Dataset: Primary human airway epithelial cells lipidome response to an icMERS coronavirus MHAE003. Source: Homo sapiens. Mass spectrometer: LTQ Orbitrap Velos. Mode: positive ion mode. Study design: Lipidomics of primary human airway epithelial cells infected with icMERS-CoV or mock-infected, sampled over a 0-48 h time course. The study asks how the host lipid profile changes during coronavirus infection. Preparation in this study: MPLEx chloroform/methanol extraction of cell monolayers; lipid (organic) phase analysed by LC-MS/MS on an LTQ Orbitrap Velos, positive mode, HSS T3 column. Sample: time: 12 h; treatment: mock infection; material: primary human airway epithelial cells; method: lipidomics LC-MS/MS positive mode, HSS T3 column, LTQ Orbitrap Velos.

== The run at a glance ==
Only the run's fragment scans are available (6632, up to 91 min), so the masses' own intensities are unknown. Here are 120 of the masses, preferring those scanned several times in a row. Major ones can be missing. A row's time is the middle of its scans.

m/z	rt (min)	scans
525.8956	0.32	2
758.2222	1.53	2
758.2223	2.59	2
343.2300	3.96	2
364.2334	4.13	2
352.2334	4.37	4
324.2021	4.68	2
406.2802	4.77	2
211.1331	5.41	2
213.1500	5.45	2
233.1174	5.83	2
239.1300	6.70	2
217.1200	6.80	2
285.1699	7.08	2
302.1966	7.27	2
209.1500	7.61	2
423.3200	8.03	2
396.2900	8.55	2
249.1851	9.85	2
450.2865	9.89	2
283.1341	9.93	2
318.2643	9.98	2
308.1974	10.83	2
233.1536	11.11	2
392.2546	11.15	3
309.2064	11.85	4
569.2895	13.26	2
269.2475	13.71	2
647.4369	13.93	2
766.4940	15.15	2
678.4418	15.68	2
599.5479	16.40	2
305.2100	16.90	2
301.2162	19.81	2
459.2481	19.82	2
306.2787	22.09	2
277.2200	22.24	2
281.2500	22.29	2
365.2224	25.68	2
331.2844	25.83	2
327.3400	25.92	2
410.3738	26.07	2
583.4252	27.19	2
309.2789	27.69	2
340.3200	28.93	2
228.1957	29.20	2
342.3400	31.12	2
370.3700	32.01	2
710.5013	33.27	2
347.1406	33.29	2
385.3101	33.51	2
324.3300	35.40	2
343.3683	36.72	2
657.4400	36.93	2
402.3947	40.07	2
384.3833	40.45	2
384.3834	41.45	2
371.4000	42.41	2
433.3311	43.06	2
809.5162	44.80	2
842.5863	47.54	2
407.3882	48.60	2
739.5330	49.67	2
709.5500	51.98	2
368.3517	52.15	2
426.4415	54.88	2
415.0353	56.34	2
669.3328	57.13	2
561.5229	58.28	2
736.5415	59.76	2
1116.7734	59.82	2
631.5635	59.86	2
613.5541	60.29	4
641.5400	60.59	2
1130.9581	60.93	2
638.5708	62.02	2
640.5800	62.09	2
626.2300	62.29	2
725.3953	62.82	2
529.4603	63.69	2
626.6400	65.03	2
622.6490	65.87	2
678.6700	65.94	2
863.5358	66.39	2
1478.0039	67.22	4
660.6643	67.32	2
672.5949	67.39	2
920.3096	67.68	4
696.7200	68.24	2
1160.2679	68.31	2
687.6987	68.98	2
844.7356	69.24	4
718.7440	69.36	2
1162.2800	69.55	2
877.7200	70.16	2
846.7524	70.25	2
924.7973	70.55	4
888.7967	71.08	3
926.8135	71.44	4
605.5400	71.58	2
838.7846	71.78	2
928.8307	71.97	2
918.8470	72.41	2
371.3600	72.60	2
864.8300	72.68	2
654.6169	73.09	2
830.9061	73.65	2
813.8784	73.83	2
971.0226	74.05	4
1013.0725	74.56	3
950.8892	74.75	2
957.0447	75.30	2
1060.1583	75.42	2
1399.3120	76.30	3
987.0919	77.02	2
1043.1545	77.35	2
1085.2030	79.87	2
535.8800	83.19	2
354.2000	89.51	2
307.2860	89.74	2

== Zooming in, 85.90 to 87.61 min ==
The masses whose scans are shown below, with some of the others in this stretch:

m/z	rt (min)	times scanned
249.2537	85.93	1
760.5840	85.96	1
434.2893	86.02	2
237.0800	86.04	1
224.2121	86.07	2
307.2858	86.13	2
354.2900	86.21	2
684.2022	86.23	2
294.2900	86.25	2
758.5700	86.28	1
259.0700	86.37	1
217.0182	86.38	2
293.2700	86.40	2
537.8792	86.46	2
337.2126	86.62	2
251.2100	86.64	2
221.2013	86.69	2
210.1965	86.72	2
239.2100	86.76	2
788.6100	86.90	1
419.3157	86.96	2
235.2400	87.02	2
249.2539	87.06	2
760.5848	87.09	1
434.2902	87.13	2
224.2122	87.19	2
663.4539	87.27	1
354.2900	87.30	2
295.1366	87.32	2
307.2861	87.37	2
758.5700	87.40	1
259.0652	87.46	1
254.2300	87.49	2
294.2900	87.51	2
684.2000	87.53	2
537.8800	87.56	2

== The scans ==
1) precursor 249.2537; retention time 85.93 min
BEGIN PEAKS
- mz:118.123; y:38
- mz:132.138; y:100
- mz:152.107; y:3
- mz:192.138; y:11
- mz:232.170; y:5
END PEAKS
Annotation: Low-mass fragments fit 132.138 C7H18NO+, 118.123 C6H16NO+.

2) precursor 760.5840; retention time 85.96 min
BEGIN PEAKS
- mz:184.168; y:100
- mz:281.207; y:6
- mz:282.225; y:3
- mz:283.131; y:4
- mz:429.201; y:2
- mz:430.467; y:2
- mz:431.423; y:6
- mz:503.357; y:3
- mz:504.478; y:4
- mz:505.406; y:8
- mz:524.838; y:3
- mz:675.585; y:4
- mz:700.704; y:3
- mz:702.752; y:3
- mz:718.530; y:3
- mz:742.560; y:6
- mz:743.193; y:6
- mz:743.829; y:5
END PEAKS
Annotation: Ion formula probably C42H83NO8P+. A better scan would help confirm this.

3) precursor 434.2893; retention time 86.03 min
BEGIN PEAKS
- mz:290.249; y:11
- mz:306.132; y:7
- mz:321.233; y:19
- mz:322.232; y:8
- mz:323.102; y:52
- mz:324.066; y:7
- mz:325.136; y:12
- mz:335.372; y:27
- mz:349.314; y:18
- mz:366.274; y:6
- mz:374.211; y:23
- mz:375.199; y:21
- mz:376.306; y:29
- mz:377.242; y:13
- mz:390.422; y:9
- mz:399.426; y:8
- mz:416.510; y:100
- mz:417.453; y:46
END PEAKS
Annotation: Ion formula probably C25H40NO5+. Some main peaks are unassigned, so the spectrum may be mixed.

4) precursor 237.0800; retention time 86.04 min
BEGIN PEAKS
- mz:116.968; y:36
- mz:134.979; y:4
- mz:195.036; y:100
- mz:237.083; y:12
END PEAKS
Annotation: Likely inorganic or metal-containing ion.

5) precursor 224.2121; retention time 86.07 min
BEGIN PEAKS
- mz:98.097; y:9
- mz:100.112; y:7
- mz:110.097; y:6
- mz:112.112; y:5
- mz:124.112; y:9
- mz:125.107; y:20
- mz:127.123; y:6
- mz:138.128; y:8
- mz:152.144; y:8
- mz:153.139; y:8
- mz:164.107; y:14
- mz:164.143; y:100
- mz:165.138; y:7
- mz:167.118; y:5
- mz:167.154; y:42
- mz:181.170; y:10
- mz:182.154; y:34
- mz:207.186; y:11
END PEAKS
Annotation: C13H26N3+; most likely C13H25N3 as [M+H]+. No structure assigned.
Candidates for C13H25N3 [M+H]+, with the chance of each: 11% CC(C)C1N2CC3(C)CN1CC(C)(C2)C3N; 89% something else
Peak assignments: 98.097 C6H12N+ (loss of C7H14N2); 100.112 C6H14N+ (loss of C7H12N2); 110.097 C7H12N+ (loss of C6H14N2); 112.112 C7H14N+ (loss of C6H12N2); 124.112 C8H14N+ (loss of C5H12N2); 125.107 C7H13N2+ (loss of C6H13N); 127.123 C7H15N2+ (loss of C6H11N); 138.128 C9H16N+ (loss of C4H10N2); 152.144 C10H18N+ (loss of C3H8N2); 153.139 C9H17N2+ (loss of C4H9N); 164.143 C11H18N+ (loss of C2H8N2); 165.138 C10H17N2+ (loss of C3H9N); 167.154 C10H19N2+ (loss of C3H7N); 181.170 C11H21N2+ (loss of C2H5N); 207.186 C13H23N2+ (loss of NH3)

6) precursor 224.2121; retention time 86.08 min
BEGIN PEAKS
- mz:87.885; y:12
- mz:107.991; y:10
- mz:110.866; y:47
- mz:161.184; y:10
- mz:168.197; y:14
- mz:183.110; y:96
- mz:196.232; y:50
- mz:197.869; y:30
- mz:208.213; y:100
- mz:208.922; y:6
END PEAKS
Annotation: The ion is C13H26N3+. A better scan would help confirm this. Some main peaks are unassigned, so the spectrum may be mixed.

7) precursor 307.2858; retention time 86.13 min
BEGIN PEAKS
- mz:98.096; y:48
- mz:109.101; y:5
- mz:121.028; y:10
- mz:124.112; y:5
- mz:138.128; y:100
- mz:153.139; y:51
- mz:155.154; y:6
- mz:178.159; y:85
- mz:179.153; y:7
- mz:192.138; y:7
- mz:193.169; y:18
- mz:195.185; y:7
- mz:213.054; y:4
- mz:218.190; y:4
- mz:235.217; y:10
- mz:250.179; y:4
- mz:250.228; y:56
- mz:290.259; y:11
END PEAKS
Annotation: C18H35N4+; most likely C18H34N4 as [M+H]+. No structure assigned.
Candidates for C18H34N4 [M+H]+, with the chance of each: 22% CC1(C)CC(=NN=C2CC(C)(C)NC(C)(C)C2)CC(C)(C)N1; 9% CCC1CC(=NN=C2CC(C)(C)NC(C)(C)C2)CC(C)(C)N1; 69% something else
Peak assignments: 98.096 C6H12N+; 109.101 C8H13+ (loss of C10H22N4); 124.112 C8H14N+ (loss of C10H21N3); 138.128 C9H16N+ (loss of C9H19N3); 153.139 C9H17N2+ (loss of C9H18N2); 155.154 C9H19N2+ (loss of C9H16N2); 178.159 C12H20N+ (loss of C6H15N3); 179.153 C11H19N2+ (loss of C7H16N2); 193.169 C12H21N2+ (loss of C6H14N2); 195.185 C12H23N2+ (loss of C6H12N2); 218.190 C15H24N+ (loss of C3H11N3); 235.217 C15H27N2+ (loss of C3H8N2); 250.228 C15H28N3+ (loss of C3H7N); 290.259 C18H32N3+ (loss of NH3)

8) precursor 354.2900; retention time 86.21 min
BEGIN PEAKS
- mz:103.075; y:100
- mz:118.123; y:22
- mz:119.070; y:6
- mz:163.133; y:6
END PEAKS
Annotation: Low-mass fragments fit 119.070 C5H11O3+, 118.123 C6H16NO+.

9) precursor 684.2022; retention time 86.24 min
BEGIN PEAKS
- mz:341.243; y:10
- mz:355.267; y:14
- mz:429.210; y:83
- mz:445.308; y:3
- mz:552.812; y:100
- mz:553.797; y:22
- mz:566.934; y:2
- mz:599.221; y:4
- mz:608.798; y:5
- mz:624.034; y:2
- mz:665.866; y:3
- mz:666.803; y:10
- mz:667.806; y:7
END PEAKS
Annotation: Likely siloxane background ion. A better scan would help confirm this.

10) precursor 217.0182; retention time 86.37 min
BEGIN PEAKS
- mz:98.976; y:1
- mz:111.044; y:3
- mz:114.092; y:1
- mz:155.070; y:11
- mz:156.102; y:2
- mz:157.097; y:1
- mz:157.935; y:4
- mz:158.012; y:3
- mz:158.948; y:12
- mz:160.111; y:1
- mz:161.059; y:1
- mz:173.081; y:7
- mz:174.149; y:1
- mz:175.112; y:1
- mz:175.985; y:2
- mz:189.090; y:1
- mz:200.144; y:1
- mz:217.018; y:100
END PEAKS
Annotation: Not annotated.

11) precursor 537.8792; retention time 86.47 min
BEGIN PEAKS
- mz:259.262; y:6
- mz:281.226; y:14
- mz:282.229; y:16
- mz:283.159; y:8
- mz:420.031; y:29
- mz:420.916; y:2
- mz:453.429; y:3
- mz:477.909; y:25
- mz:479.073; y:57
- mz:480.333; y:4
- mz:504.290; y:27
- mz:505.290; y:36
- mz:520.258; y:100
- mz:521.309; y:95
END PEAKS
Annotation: Likely inorganic or metal-containing ion. A better scan would help confirm this.

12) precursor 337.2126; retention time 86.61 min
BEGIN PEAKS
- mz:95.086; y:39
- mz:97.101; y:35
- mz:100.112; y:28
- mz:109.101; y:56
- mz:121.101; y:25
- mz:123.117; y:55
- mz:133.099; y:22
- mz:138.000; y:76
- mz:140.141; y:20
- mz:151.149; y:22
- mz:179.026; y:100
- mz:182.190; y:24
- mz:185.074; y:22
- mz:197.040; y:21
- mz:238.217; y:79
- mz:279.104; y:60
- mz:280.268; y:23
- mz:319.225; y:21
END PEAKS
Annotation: Low-mass fragments fit 151.149 C11H19+, 123.117 C9H15+, 121.101 C9H13+, 109.101 C8H13+, 100.112 C6H14N+, 97.101 C7H13+, 95.086 C7H11+.

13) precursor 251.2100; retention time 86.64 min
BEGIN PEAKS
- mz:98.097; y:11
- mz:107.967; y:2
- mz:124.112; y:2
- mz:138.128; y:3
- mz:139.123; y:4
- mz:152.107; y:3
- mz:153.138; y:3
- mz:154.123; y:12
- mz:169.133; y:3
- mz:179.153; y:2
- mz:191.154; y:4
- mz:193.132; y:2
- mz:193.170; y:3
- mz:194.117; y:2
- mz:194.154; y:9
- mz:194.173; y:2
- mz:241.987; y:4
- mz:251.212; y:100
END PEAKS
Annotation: Candidate ion formulas, none certain: C15H27N2O+ 0.70. Top candidate: [M+H]+ of C15H26N2O. Assuming C15H27N2O+: peaks explained: 194.154 C12H20NO+, 193.170 C12H21N2+, 193.132 C11H17N2O+, 191.154 C12H19N2+, 179.153 C11H19N2+, 169.133 C9H17N2O+, 154.123 C9H16NO+, 153.138 C9H17N2+, 152.107 C9H14NO+, 139.123 C8H15N2+, 138.128 C9H16N+, 124.112 C8H14N+, 98.097 C6H12N+.

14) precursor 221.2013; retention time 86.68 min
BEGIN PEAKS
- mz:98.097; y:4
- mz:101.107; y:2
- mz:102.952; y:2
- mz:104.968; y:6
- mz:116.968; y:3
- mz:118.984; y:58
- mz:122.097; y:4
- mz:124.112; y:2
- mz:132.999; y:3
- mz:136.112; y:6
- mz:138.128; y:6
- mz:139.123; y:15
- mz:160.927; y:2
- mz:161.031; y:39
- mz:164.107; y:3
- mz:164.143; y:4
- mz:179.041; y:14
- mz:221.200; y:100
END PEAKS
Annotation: Ion formula probably C14H25N2+. This ion alone may not settle the call.

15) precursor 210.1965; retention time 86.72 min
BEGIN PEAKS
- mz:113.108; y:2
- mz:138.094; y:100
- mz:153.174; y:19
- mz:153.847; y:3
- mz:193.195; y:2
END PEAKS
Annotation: The ion is C12H24N3+. A better scan would help confirm this. Some main peaks are unassigned, so the spectrum may be mixed.

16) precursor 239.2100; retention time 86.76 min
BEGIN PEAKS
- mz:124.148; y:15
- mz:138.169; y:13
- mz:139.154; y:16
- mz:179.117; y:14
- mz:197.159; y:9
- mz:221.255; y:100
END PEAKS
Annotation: The ion is C14H27N2O+. A better scan would help confirm this. Some main peaks are unassigned, so the spectrum may be mixed.

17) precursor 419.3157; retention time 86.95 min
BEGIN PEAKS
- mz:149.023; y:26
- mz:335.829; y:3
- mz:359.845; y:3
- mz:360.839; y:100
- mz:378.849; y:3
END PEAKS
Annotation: C26H43O4+; most likely C26H42O4 as [M+H]+. No structure assigned. Some main peaks are unassigned, so the spectrum may be mixed.

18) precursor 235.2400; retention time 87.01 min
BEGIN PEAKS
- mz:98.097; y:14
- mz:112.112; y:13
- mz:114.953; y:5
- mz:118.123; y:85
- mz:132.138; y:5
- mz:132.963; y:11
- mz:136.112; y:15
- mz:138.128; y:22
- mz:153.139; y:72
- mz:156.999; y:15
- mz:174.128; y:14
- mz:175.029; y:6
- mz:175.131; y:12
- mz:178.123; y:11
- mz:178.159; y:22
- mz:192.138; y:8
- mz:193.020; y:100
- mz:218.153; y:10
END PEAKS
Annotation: The ion at 118.123 would be the monomer if this is a proton-bound dimer. Low-mass fragments fit 118.123 C6H16NO+.

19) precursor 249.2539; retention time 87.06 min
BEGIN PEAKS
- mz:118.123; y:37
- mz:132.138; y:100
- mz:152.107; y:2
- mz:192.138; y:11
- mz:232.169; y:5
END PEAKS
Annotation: Low-mass fragments fit 132.138 C7H18NO+, 118.123 C6H16NO+.

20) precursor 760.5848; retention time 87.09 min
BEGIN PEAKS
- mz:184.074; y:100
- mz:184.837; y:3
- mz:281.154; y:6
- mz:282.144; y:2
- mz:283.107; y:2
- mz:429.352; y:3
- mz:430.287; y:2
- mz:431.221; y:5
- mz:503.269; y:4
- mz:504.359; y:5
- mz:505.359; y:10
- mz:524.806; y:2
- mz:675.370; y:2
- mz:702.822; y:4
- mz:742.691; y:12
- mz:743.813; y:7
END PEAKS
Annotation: PC 34:1, C42H82NO8P, [M+H]+; phosphatidylcholine by its class-specific fragments.
Peak assignments: 184.074 C5H15NO4P+; 281.154 C19H21O2+

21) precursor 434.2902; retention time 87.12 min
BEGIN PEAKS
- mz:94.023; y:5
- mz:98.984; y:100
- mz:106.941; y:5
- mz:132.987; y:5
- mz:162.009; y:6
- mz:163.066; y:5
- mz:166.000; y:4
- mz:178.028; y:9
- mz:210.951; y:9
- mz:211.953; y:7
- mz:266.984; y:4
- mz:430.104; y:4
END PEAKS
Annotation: Ion formula probably C25H40NO5+. A better scan would help confirm this. Some main peaks are unassigned, so the spectrum may be mixed.

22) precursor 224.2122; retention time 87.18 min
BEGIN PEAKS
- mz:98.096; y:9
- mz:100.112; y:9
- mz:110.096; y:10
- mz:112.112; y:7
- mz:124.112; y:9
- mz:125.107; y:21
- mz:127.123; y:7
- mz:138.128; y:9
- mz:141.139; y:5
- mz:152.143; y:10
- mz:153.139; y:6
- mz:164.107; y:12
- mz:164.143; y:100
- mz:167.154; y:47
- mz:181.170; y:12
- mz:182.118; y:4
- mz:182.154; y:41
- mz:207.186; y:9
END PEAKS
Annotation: C13H26N3+; most likely C13H25N3 as [M+H]+. No structure assigned.
Candidates for C13H25N3 [M+H]+, with the chance of each: 11% CC(C)C1N2CC3(C)CN1CC(C)(C2)C3N; 89% something else
Peak assignments: 98.096 C6H12N+ (loss of C7H14N2); 100.112 C6H14N+ (loss of C7H12N2); 110.096 C7H12N+ (loss of C6H14N2); 112.112 C7H14N+ (loss of C6H12N2); 124.112 C8H14N+ (loss of C5H12N2); 125.107 C7H13N2+ (loss of C6H13N); 127.123 C7H15N2+ (loss of C6H11N); 138.128 C9H16N+ (loss of C4H10N2); 141.139 C8H17N2+ (loss of C5H9N); 152.143 C10H18N+ (loss of C3H8N2); 153.139 C9H17N2+ (loss of C4H9N); 164.143 C11H18N+ (loss of C2H8N2); 167.154 C10H19N2+ (loss of C3H7N); 181.170 C11H21N2+ (loss of C2H5N); 207.186 C13H23N2+ (loss of NH3)

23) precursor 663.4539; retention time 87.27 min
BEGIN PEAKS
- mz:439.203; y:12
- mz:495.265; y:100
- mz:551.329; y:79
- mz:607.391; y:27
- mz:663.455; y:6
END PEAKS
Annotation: Level 2: Tris(2,4-di-tert-butylphenyl)phosphate | C42H63O4P | [M+H]+ | CC(C)(C)c1ccc(OP(=O)(Oc2ccc(C(C)(C)C)cc2C(C)(C)C)Oc2ccc(C(C)(C)C)cc2C(C)(C)C)c(C(C)(C)C)c1.
Peak assignments: 439.203 C26H32O4P+; 495.265 C30H40O4P+ (loss of C12H24); 551.329 C34H48O4P+ (loss of C8H16); 607.391 C38H56O4P+ (loss of C4H8); 663.455 precursor

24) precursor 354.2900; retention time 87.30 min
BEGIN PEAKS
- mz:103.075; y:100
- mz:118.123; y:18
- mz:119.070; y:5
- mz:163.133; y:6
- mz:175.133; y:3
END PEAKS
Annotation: Low-mass fragments fit 118.123 C6H16NO+.

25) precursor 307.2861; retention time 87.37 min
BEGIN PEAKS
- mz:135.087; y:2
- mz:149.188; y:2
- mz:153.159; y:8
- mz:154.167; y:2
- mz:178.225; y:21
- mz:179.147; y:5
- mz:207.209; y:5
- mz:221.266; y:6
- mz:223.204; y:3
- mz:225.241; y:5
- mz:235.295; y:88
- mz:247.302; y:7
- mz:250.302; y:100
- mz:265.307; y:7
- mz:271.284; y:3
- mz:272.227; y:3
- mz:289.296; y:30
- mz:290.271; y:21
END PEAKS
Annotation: The ion is C18H35N4+. A better scan would help confirm this. Some main peaks are unassigned, so the spectrum may be mixed.

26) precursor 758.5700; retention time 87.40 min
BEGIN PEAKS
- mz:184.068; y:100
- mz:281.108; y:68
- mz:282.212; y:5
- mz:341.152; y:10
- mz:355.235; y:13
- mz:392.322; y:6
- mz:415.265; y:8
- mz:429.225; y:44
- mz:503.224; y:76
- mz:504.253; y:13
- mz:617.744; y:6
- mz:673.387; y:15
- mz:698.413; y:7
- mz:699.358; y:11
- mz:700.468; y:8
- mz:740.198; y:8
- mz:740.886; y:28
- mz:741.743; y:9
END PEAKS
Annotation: The ion is C42H81NO8P+.

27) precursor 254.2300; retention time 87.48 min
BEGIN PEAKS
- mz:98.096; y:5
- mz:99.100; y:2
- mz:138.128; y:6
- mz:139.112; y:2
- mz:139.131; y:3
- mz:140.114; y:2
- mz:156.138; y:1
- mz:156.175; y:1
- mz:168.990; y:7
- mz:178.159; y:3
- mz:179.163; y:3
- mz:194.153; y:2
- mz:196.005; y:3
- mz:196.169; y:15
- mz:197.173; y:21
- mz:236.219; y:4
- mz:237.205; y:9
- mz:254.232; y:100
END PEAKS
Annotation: Ion formula probably C15H29N2O+. What was isolated is the M+1 isotope of that ion.

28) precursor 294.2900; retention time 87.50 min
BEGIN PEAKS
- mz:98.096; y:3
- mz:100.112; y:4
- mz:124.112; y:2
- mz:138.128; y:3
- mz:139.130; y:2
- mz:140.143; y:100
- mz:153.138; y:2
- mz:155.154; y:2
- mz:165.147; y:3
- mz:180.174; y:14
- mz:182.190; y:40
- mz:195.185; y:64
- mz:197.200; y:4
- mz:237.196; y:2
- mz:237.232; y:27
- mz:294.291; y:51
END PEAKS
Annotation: C18H36N3+; most likely C18H35N3 as [M+H]+. No structure assigned.
Peak assignments: 100.112 C6H14N+ (loss of C12H22N2); 140.143 C9H18N+ (loss of C9H18N2); 180.174 C12H22N+ (loss of C6H14N2); 182.190 C12H24N+ (loss of C6H12N2); 195.185 C12H23N2+ (loss of C6H13N); 237.232 C15H29N2+ (loss of C3H7N); 294.291 precursor

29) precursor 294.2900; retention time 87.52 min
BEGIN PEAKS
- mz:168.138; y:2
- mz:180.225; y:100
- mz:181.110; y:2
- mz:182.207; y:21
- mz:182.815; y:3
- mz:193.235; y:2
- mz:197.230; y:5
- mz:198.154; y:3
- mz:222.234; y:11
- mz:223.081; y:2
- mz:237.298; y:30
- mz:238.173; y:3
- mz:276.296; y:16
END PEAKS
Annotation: The ion is C18H36N3+. A better scan would help confirm this. Some main peaks are unassigned, so the spectrum may be mixed.

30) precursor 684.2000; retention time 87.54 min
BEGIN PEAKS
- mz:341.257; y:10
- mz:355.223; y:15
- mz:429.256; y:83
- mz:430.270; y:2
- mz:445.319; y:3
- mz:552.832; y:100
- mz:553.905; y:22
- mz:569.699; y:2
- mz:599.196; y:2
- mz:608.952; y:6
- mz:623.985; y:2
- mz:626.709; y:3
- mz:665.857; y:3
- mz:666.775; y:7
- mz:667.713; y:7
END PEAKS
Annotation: Likely siloxane background ion. A better scan would help confirm this.

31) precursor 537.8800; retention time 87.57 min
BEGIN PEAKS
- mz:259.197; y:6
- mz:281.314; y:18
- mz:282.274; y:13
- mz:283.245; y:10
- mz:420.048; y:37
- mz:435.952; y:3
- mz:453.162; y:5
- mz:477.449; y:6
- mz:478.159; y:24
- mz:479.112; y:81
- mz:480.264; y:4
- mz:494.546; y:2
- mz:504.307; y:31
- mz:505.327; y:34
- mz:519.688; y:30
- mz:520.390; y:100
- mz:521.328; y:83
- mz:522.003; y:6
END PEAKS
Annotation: Likely inorganic or metal-containing ion. A better scan would help confirm this.

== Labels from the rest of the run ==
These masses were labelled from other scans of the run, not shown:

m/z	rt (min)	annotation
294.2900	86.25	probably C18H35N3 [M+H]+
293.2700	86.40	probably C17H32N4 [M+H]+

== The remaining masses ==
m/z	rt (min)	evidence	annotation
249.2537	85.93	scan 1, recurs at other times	unknown (perhaps background, or a peak's tail)
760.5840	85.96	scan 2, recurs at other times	tentatively C42H83NO8P+ (perhaps background, or a peak's tail)
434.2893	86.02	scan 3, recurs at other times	tentatively C25H40NO5+ (the spectrum may be mixed) (perhaps background, or a peak's tail)
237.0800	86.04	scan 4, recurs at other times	probably an inorganic or metal-containing ion (perhaps background, or a peak's tail)
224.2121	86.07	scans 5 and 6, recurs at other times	probably C13H25N3 [M+H]+ (perhaps background, or a peak's tail)
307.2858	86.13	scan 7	probably C18H34N4 [M+H]+
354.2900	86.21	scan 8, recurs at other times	unknown (perhaps background, or a peak's tail)
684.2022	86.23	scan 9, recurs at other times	probably a siloxane background ion (perhaps background, or a peak's tail)
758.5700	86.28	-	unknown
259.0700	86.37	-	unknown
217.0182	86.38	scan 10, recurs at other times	unknown (perhaps background, or a peak's tail)
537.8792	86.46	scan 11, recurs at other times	probably an inorganic or metal-containing ion (perhaps background, or a peak's tail)
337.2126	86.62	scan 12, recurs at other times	unknown (perhaps background, or a peak's tail)
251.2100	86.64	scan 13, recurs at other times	unknown (perhaps background, or a peak's tail)
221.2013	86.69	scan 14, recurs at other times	tentatively C14H25N2+ (perhaps background, or a peak's tail)
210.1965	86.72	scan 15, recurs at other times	probably C12H24N3+ (the spectrum may be mixed) (perhaps background, or a peak's tail)
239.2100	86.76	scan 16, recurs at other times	probably C14H27N2O+ (the spectrum may be mixed) (perhaps background, or a peak's tail)
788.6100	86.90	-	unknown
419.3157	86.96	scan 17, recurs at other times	probably C26H42O4 [M+H]+ (the spectrum may be mixed) (perhaps background, or a peak's tail)
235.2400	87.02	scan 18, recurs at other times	unknown (perhaps background, or a peak's tail)
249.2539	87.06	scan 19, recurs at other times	unknown (perhaps background, or a peak's tail)
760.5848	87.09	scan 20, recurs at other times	PC 34:1, C42H82NO8P [M+H]+ (perhaps background, or a peak's tail)
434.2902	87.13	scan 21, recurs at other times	tentatively C25H40NO5+ (the spectrum may be mixed) (perhaps background, or a peak's tail)
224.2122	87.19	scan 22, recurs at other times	probably C13H25N3 [M+H]+ (perhaps background, or a peak's tail)
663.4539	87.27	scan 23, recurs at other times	putatively Tris(2,4-di-tert-butylphenyl)phosphate, C42H63O4P [M+H]+, usually a lab contaminant (perhaps background, or a peak's tail)
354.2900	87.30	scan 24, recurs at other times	unknown (perhaps background, or a peak's tail)
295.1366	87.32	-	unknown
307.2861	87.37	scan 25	probably C18H35N4+ (the spectrum may be mixed)
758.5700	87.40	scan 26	probably C42H81NO8P+
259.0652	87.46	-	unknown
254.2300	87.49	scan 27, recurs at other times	perhaps an isotope peak of C15H29N2O+ (perhaps background, or a peak's tail)
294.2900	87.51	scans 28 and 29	probably C18H35N3 [M+H]+
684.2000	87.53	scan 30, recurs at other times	probably a siloxane background ion (perhaps background, or a peak's tail)
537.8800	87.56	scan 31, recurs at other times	probably an inorganic or metal-containing ion (perhaps background, or a peak's tail)